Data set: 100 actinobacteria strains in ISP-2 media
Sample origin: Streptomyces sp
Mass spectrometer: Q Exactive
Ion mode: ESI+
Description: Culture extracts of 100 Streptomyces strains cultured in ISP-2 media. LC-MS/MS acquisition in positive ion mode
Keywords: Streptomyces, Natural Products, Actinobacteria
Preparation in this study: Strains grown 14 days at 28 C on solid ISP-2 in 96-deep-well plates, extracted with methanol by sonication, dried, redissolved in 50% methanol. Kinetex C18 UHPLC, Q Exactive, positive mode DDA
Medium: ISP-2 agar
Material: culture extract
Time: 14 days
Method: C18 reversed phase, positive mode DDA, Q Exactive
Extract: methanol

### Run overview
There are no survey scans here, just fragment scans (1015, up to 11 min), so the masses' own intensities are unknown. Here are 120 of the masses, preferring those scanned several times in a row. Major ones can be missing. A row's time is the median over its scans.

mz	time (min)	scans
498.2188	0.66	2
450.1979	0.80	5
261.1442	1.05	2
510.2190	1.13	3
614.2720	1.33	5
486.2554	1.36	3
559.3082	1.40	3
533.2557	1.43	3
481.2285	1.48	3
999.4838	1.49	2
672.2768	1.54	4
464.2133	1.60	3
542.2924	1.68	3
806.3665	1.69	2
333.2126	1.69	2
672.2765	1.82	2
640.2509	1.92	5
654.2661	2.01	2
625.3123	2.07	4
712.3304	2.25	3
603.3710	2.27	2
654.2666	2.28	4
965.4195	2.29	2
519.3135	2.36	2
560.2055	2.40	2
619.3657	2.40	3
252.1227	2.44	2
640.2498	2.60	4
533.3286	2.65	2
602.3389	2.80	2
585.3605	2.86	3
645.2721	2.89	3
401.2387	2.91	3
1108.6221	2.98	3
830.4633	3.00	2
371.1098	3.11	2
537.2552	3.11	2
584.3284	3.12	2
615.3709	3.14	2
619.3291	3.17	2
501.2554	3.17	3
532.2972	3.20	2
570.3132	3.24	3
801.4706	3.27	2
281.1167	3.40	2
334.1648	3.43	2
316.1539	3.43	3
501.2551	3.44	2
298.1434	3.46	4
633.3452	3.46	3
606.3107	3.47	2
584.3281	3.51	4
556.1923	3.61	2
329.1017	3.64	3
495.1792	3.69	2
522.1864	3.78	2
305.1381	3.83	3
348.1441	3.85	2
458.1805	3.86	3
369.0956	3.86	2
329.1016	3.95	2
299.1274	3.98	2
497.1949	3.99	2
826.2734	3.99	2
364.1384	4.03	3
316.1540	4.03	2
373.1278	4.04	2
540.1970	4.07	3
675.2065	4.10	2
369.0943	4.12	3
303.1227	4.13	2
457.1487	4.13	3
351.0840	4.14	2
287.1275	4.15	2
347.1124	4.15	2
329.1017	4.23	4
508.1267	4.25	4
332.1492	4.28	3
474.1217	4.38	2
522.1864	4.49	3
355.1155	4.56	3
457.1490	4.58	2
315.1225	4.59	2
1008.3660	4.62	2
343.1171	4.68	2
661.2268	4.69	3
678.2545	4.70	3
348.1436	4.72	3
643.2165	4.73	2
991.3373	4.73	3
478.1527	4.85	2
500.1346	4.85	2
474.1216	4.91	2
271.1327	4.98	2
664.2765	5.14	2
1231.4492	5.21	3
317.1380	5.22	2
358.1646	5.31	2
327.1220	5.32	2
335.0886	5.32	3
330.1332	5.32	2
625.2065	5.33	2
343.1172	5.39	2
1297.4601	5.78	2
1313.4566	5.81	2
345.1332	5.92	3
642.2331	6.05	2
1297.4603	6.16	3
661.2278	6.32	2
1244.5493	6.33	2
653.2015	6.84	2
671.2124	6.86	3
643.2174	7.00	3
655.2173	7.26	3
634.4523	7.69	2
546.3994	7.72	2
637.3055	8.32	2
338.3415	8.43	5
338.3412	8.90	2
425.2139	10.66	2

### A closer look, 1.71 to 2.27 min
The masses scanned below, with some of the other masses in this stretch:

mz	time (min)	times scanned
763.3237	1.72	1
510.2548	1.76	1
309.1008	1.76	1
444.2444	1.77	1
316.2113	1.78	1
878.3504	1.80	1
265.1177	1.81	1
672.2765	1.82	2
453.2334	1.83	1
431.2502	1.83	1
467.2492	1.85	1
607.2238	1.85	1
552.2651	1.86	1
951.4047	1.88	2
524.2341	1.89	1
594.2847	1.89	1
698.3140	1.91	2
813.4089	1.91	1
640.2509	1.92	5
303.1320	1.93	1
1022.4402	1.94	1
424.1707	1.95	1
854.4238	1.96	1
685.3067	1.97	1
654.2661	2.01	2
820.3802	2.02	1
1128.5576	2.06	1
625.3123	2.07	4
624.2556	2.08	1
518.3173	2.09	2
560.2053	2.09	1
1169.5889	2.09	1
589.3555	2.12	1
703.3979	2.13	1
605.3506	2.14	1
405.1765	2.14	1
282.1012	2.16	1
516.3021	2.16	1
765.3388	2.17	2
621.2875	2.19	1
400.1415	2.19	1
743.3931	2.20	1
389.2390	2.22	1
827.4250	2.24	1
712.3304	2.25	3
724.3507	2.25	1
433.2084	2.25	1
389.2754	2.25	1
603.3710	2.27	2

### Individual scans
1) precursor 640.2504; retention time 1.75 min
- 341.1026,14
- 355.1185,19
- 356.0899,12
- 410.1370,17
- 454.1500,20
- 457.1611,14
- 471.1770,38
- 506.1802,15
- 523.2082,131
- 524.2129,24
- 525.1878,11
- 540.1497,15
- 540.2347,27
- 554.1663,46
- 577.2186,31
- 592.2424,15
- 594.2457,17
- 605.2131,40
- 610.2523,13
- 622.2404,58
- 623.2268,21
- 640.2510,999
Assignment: Losses from the precursor: H2O to 622.2404, H2O + NH3 to 605.2131, CH2O2 to 594.2457. Tentative formulas, best first: C32H38N3O11+ 0.15.

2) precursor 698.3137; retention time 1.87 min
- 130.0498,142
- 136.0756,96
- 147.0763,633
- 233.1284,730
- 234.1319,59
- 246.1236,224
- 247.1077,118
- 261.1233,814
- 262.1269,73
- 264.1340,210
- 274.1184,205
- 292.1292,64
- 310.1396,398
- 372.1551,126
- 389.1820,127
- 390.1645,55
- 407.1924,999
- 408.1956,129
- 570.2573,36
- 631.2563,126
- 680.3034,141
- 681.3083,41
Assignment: Likely formula C33H43N7O10 ([M+H]+, ion C33H44N7O10+). (p = 1.00). Likely class: Polypeptides.
Possible structures for C33H43N7O10 [M+H]+ (probability):
- NC(=O)CCC(N)C(=O)NC(Cc1ccc(O)cc1)C(=O)N1CCCC1C(=O)NC(Cc1ccc(O)cc1)C(=O)NC(CCC(N)=O)C(=O)O (in silico): 0.10
- not listed: 0.90
Peak assignments:
- 130.0498 C5H8NO3+
- 136.0756 C8H10NO+
- 147.0763 C5H11N2O3+
- 233.1284 C13H17N2O2+
- 246.1236 C13H16N3O2+
- 247.1077 C13H15N2O3+
- 261.1233 C14H17N2O3+
- 264.1340 C13H18N3O3+
- 274.1184 C14H16N3O3+
- 631.2563 C28H37N7O10+•
- 680.3034 C33H42N7O9+

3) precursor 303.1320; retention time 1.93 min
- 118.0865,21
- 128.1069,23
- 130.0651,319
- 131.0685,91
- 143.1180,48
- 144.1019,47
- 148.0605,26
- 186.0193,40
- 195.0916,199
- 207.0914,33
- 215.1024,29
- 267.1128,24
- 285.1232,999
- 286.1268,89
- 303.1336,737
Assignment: Ion formula C16H19N2O4+; adduct and structure open. (p = 0.99).
Possible structures for C16H18N2O4 [M+H]+ (probability):
- Aspergillspin B, OCC(O)C(O)CC(O)c1nccc2c1[nH]c1ccccc12: 0.39
- not listed: 0.61
Peak assignments:
- 130.0651 C9H8N+
- 144.1019 C7H14NO2+
- 195.0916 C13H11N2+
- 285.1232 C16H17N2O3+
- 303.1336 C16H19N2O4+ precursor

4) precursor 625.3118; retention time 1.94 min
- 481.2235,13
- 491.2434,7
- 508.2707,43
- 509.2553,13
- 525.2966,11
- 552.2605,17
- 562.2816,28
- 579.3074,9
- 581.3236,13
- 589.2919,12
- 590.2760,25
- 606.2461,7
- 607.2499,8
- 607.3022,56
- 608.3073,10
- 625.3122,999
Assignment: Losses from the precursor: H2O to 607.3022, H2O + NH3 to 590.2760, 2 H2O to 589.2919, CO2 to 581.3236. Tentative formulas, best first: C34H45N2O9+ 0.70. Top candidate: [M+H]+ of C34H44N2O9. Under C34H45N2O9+: peaks explained: 607.3022 C34H43N2O8+, 590.2760 C34H40NO8+, 589.2919 C34H41N2O7+, 581.3236 C33H45N2O7+, 579.3074 C33H43N2O7+, 562.2816 C33H40NO7+, 552.2605 C31H38NO8+, 525.2966 C30H41N2O6+, 508.2707 C30H38NO6+, 491.2434 C30H35O6+, 481.2235 C28H33O7+.

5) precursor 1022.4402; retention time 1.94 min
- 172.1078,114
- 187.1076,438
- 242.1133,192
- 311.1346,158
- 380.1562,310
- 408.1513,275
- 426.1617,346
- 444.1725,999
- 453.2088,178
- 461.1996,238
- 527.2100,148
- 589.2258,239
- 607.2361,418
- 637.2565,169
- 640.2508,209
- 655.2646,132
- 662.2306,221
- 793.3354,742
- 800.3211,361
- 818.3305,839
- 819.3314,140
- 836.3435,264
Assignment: By mass alone: 172.1078 C7H14N3O2+.

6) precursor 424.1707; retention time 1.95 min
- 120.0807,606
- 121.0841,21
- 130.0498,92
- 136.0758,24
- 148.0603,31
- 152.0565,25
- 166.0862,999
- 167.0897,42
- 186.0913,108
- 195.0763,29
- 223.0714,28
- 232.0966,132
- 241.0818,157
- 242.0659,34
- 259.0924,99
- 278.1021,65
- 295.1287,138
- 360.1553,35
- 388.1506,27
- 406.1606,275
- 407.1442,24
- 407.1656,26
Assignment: Likely formula C19H25N3O8 ([M+H]+, ion C19H26N3O8+). (p = 0.99). Likely class: Carboxylic acids and derivatives.
Possible structures for C19H25N3O8 [M+H]+ (probability):
- NC(CCC(=O)NC(CCC(=O)NC(Cc1ccccc1)C(=O)O)C(=O)O)C(=O)O (in silico): 0.16
- NC(CCC(=O)NC(CCC(=O)O)C(=O)NC(Cc1ccccc1)C(=O)O)C(=O)O (in silico): 0.03
- not listed: 0.81
Peak assignments:
- 120.0807 C8H10N+
- 130.0498 C5H8NO3+
- 166.0862 C9H12NO2+
- 186.0913 C12H12NO+
- 232.0966 C13H14NO3+
- 241.0818 C10H13N2O5+
- 259.0924 C10H15N2O6+
- 278.1021 C14H16NO5+
- 295.1287 C14H19N2O5+
- 406.1606 C19H24N3O7+

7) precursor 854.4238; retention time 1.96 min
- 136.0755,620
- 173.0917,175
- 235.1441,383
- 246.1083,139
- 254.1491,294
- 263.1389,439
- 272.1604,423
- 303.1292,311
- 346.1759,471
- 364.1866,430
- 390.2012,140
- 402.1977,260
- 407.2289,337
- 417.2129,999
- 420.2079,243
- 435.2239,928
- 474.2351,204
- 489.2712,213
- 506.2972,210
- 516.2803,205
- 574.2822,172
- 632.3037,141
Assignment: By mass alone: 173.0917 C7H13N2O3+, 136.0755 C8H10NO+. Commonly read as 136.0755 (tyrosine immonium), though other structures fit.

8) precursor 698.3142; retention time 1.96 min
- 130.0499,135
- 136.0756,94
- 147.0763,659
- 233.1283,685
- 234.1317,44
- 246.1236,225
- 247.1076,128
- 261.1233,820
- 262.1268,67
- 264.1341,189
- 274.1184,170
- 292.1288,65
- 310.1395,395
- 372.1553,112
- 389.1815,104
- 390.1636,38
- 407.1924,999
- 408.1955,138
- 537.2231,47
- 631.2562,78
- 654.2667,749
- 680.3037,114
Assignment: Likely formula C33H43N7O10 ([M+H]+, ion C33H44N7O10+). (p = 1.00). Likely class: Polypeptides.
Possible structures for C33H43N7O10 [M+H]+ (probability):
- NC(=O)CCC(N)C(=O)NC(Cc1ccc(O)cc1)C(=O)N1CCCC1C(=O)NC(Cc1ccc(O)cc1)C(=O)NC(CCC(N)=O)C(=O)O (in silico): 0.10
- not listed: 0.90
Peak assignments:
- 130.0499 C5H8NO3+
- 136.0756 C8H10NO+
- 147.0763 C5H11N2O3+
- 233.1283 C13H17N2O2+
- 246.1236 C13H16N3O2+
- 247.1076 C13H15N2O3+
- 261.1233 C14H17N2O3+
- 264.1341 C13H18N3O3+
- 274.1184 C14H16N3O3+
- 292.1288 C14H18N3O4+
- 654.2667 C31H38N6O10+•
- 680.3037 C33H42N7O9+

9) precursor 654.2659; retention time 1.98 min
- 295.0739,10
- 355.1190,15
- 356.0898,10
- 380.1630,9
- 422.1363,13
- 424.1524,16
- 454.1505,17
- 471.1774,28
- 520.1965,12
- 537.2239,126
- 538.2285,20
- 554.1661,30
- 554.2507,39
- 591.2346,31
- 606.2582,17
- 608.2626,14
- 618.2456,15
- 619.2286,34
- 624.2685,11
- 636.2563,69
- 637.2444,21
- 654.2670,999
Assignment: Losses from the precursor: H2O to 636.2563, H2O + NH3 to 619.2286, 2 H2O to 618.2456, CH2O2 to 608.2626. Tentative formulas, best first: C33H40N3O11+ 0.34.

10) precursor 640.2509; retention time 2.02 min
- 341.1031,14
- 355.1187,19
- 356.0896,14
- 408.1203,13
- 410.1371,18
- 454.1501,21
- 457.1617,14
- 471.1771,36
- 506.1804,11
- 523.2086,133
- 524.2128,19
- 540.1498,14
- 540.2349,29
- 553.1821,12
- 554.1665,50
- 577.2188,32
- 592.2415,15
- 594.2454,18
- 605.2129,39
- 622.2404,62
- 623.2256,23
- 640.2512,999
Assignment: Losses from the precursor: NH3 to 623.2256, H2O to 622.2404, H2O + NH3 to 605.2129, CH2O2 to 594.2454. Tentative formulas, best first: C32H38N3O11+ 0.13.

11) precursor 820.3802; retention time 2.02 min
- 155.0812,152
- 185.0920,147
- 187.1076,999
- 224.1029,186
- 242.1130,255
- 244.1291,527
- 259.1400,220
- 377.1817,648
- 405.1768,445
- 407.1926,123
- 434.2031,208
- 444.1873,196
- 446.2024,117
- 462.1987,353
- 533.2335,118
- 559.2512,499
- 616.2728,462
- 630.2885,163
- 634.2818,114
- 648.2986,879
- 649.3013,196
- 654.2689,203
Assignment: By mass alone: 155.0812 C7H11N2O2+.

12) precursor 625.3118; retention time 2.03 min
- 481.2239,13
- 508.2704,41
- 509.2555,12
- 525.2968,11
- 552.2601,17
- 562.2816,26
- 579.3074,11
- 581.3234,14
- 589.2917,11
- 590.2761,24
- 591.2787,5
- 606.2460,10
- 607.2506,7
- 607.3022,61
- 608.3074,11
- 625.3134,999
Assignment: Losses from the precursor: H2O to 607.3022, H2O + NH3 to 590.2761, 2 H2O to 589.2917, CO2 to 581.3234. Tentative formulas, best first: C34H45N2O9+ 0.70. Top candidate: [M+H]+ of C34H44N2O9. Under C34H45N2O9+: fragments: 607.3022 C34H43N2O8+, 590.2761 C34H40NO8+, 589.2917 C34H41N2O7+, 581.3234 C33H45N2O7+, 579.3074 C33H43N2O7+, 562.2816 C33H40NO7+, 552.2601 C31H38NO8+, 525.2968 C30H41N2O6+, 508.2704 C30H38NO6+.

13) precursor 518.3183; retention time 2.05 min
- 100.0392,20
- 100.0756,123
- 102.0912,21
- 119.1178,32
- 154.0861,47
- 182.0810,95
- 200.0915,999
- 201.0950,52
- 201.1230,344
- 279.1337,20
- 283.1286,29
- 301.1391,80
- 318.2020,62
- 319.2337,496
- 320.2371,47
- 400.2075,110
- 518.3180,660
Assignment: Likely formula C23H43N5O8 ([M+H]+, ion C23H44N5O8+). (p = 0.99).
Possible structures for C23H43N5O8 [M+H]+ (probability):
- NCCCCCN(O)C(=O)CCC(=O)NCCCCCN(O)C(=O)CCC(=O)NCCCCC(=O)O (in silico): 0.09
- CC(C)C(NC(=O)CCC(=O)N(O)CCCCCNC(=O)CCC(=O)N(O)CCCCCN)C(=O)O (in silico): 0.08
- not listed: 0.83
Peak assignments:
- 100.0756 C5H10NO+
- 154.0861 C8H12NO2+
- 182.0810 C9H12NO3+
- 200.0915 C9H14NO4+
- 201.1230 C9H17N2O3+
- 301.1391 C13H21N2O6+
- 318.2020 C14H28N3O5+
- 319.2337 C14H31N4O4+
- 400.2075 C18H30N3O7+
- 518.3180 C23H44N5O8+ precursor

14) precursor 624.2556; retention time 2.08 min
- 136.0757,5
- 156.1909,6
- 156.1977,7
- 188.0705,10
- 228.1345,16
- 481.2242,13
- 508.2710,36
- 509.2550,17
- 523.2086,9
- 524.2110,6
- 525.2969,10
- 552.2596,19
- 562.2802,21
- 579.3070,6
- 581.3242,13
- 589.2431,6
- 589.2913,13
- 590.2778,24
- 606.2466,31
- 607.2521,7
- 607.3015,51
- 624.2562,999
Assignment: Losses from the precursor: H2O to 606.2466. By mass alone: 136.0757 C8H10NO+.

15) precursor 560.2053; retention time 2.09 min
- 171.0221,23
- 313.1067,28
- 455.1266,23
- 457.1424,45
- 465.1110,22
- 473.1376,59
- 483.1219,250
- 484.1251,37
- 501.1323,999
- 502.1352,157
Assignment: Losses from the precursor: C3H9N to 501.1323. Tentative formulas, best first: C35H30NO6+ 0.39.

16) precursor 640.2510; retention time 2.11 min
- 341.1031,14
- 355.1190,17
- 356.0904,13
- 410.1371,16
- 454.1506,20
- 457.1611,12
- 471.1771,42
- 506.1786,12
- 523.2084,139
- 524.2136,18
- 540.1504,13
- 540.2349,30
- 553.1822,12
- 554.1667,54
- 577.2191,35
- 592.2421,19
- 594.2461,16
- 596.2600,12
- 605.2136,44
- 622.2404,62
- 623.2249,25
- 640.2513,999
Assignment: Losses from the precursor: NH3 to 623.2249, H2O to 622.2404, H2O + NH3 to 605.2136, CH2O2 to 594.2461. Tentative formulas, best first: C32H38N3O11+ 0.19.

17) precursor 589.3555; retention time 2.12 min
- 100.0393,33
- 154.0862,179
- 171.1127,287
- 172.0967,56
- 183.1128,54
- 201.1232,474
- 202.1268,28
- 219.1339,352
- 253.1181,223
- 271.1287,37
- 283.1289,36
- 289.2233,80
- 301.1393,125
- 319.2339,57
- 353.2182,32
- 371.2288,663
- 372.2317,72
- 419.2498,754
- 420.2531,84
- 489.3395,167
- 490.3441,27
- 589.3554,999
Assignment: Likely formula C26H48N6O9 ([M+H]+, ion C26H49N6O9+). (p = 0.98).
Peak assignments:
- 100.0393 C4H6NO2+
- 154.0862 C8H12NO2+
- 171.1127 C8H15N2O2+
- 172.0967 C8H14NO3+
- 183.1128 C9H15N2O2+
- 201.1232 C9H17N2O3+
- 219.1339 C9H19N2O4+
- 253.1181 C12H17N2O4+
- 271.1287 C12H19N2O5+
- 289.2233 C13H29N4O3+
- 319.2339 C14H31N4O4+
- 419.2498 C18H35N4O7+
- 489.3395 C22H45N6O6+
- 589.3554 C26H49N6O9+ precursor

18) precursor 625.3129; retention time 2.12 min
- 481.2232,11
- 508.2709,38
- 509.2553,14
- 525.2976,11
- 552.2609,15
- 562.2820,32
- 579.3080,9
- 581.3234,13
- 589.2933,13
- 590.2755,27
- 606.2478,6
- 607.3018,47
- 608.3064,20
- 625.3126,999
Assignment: Losses from the precursor: H2O to 607.3018, H2O + NH3 to 590.2755, 2 H2O to 589.2933, CO2 to 581.3234. Tentative formulas, best first: C34H45N2O9+ 0.37.

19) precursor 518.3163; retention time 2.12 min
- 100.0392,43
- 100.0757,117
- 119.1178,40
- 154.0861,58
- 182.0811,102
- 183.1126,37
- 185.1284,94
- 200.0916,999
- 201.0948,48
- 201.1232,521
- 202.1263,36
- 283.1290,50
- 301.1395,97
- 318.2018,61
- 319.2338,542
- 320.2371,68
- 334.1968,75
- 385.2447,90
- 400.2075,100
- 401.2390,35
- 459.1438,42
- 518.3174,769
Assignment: Likely formula C23H43N5O8 ([M+H]+, ion C23H44N5O8+). (p = 0.99).
Possible structures for C23H43N5O8 [M+H]+ (probability):
- NCCCCCN(O)C(=O)CCC(=O)NCCCCCN(O)C(=O)CCC(=O)NCCCCC(=O)O (in silico): 0.09
- CC(C)C(NC(=O)CCC(=O)N(O)CCCCCNC(=O)CCC(=O)N(O)CCCCCN)C(=O)O (in silico): 0.08
- not listed: 0.83
Peak assignments:
- 100.0392 C4H6NO2+
- 100.0757 C5H10NO+
- 119.1178 C5H15N2O+
- 154.0861 C8H12NO2+
- 182.0811 C9H12NO3+
- 185.1284 C9H17N2O2+
- 200.0916 C9H14NO4+
- 201.1232 C9H17N2O3+
- 283.1290 C13H19N2O5+
- 301.1395 C13H21N2O6+
- 318.2018 C14H28N3O5+
- 319.2338 C14H31N4O4+
- 334.1968 C14H28N3O6+
- 385.2447 C18H33N4O5+
- 400.2075 C18H30N3O7+
- 518.3174 C23H44N5O8+ precursor

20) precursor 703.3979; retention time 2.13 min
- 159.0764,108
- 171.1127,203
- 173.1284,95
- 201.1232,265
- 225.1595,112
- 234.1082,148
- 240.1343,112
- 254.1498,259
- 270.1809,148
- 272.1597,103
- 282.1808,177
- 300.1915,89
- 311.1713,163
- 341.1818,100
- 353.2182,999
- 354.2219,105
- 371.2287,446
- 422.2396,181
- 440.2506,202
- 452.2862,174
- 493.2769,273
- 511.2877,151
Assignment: By mass alone: 173.1284 C8H17N2O2+, 171.1127 C8H15N2O2+, 159.0764 C6H11N2O3+.

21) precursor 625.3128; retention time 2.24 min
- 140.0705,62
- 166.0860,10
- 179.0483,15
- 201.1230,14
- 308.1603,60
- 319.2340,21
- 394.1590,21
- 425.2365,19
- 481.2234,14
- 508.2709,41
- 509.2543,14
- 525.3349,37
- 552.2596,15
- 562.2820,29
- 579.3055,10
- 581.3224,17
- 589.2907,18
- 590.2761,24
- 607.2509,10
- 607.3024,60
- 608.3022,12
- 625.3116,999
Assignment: Losses from the precursor: H2O to 607.3024, H2O + NH3 to 590.2761, 2 H2O to 589.2907, CO2 to 581.3224. By mass alone: 140.0705 C7H10NO2+.

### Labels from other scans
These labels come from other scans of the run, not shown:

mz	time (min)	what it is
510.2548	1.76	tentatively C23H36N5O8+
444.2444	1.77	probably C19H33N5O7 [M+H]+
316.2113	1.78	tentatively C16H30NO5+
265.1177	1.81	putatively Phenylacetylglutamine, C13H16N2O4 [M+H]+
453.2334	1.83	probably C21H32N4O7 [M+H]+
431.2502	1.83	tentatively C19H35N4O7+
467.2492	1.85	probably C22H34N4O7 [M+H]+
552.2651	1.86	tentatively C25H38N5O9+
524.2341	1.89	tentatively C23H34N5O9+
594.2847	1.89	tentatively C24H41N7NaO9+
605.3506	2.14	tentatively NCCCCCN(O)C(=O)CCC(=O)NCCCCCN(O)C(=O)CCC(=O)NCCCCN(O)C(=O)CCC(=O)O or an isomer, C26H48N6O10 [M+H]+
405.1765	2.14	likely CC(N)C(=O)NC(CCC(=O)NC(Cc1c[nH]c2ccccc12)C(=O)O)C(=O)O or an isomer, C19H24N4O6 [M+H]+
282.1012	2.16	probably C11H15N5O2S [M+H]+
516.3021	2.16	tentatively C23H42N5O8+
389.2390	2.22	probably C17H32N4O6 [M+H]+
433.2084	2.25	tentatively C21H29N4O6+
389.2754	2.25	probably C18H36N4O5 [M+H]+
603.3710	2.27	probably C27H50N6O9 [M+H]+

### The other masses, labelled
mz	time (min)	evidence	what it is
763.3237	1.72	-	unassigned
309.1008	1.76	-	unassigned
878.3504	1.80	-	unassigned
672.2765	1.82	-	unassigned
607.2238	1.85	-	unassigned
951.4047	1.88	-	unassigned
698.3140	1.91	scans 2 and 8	probably C33H43N7O10 [M+H]+
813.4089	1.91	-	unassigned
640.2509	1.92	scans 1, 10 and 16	unassigned
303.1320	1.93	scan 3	C16H19N2O4+
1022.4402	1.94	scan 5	unassigned
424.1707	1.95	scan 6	probably C19H25N3O8 [M+H]+
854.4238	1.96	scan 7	unassigned
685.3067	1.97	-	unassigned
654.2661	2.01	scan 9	unassigned
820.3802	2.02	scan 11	unassigned
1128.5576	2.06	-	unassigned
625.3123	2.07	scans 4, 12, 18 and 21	unassigned
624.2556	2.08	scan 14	unassigned
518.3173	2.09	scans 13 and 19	probably C23H43N5O8 [M+H]+
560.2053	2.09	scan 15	unassigned
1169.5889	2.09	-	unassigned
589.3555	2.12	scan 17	probably C26H48N6O9 [M+H]+
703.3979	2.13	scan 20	unassigned
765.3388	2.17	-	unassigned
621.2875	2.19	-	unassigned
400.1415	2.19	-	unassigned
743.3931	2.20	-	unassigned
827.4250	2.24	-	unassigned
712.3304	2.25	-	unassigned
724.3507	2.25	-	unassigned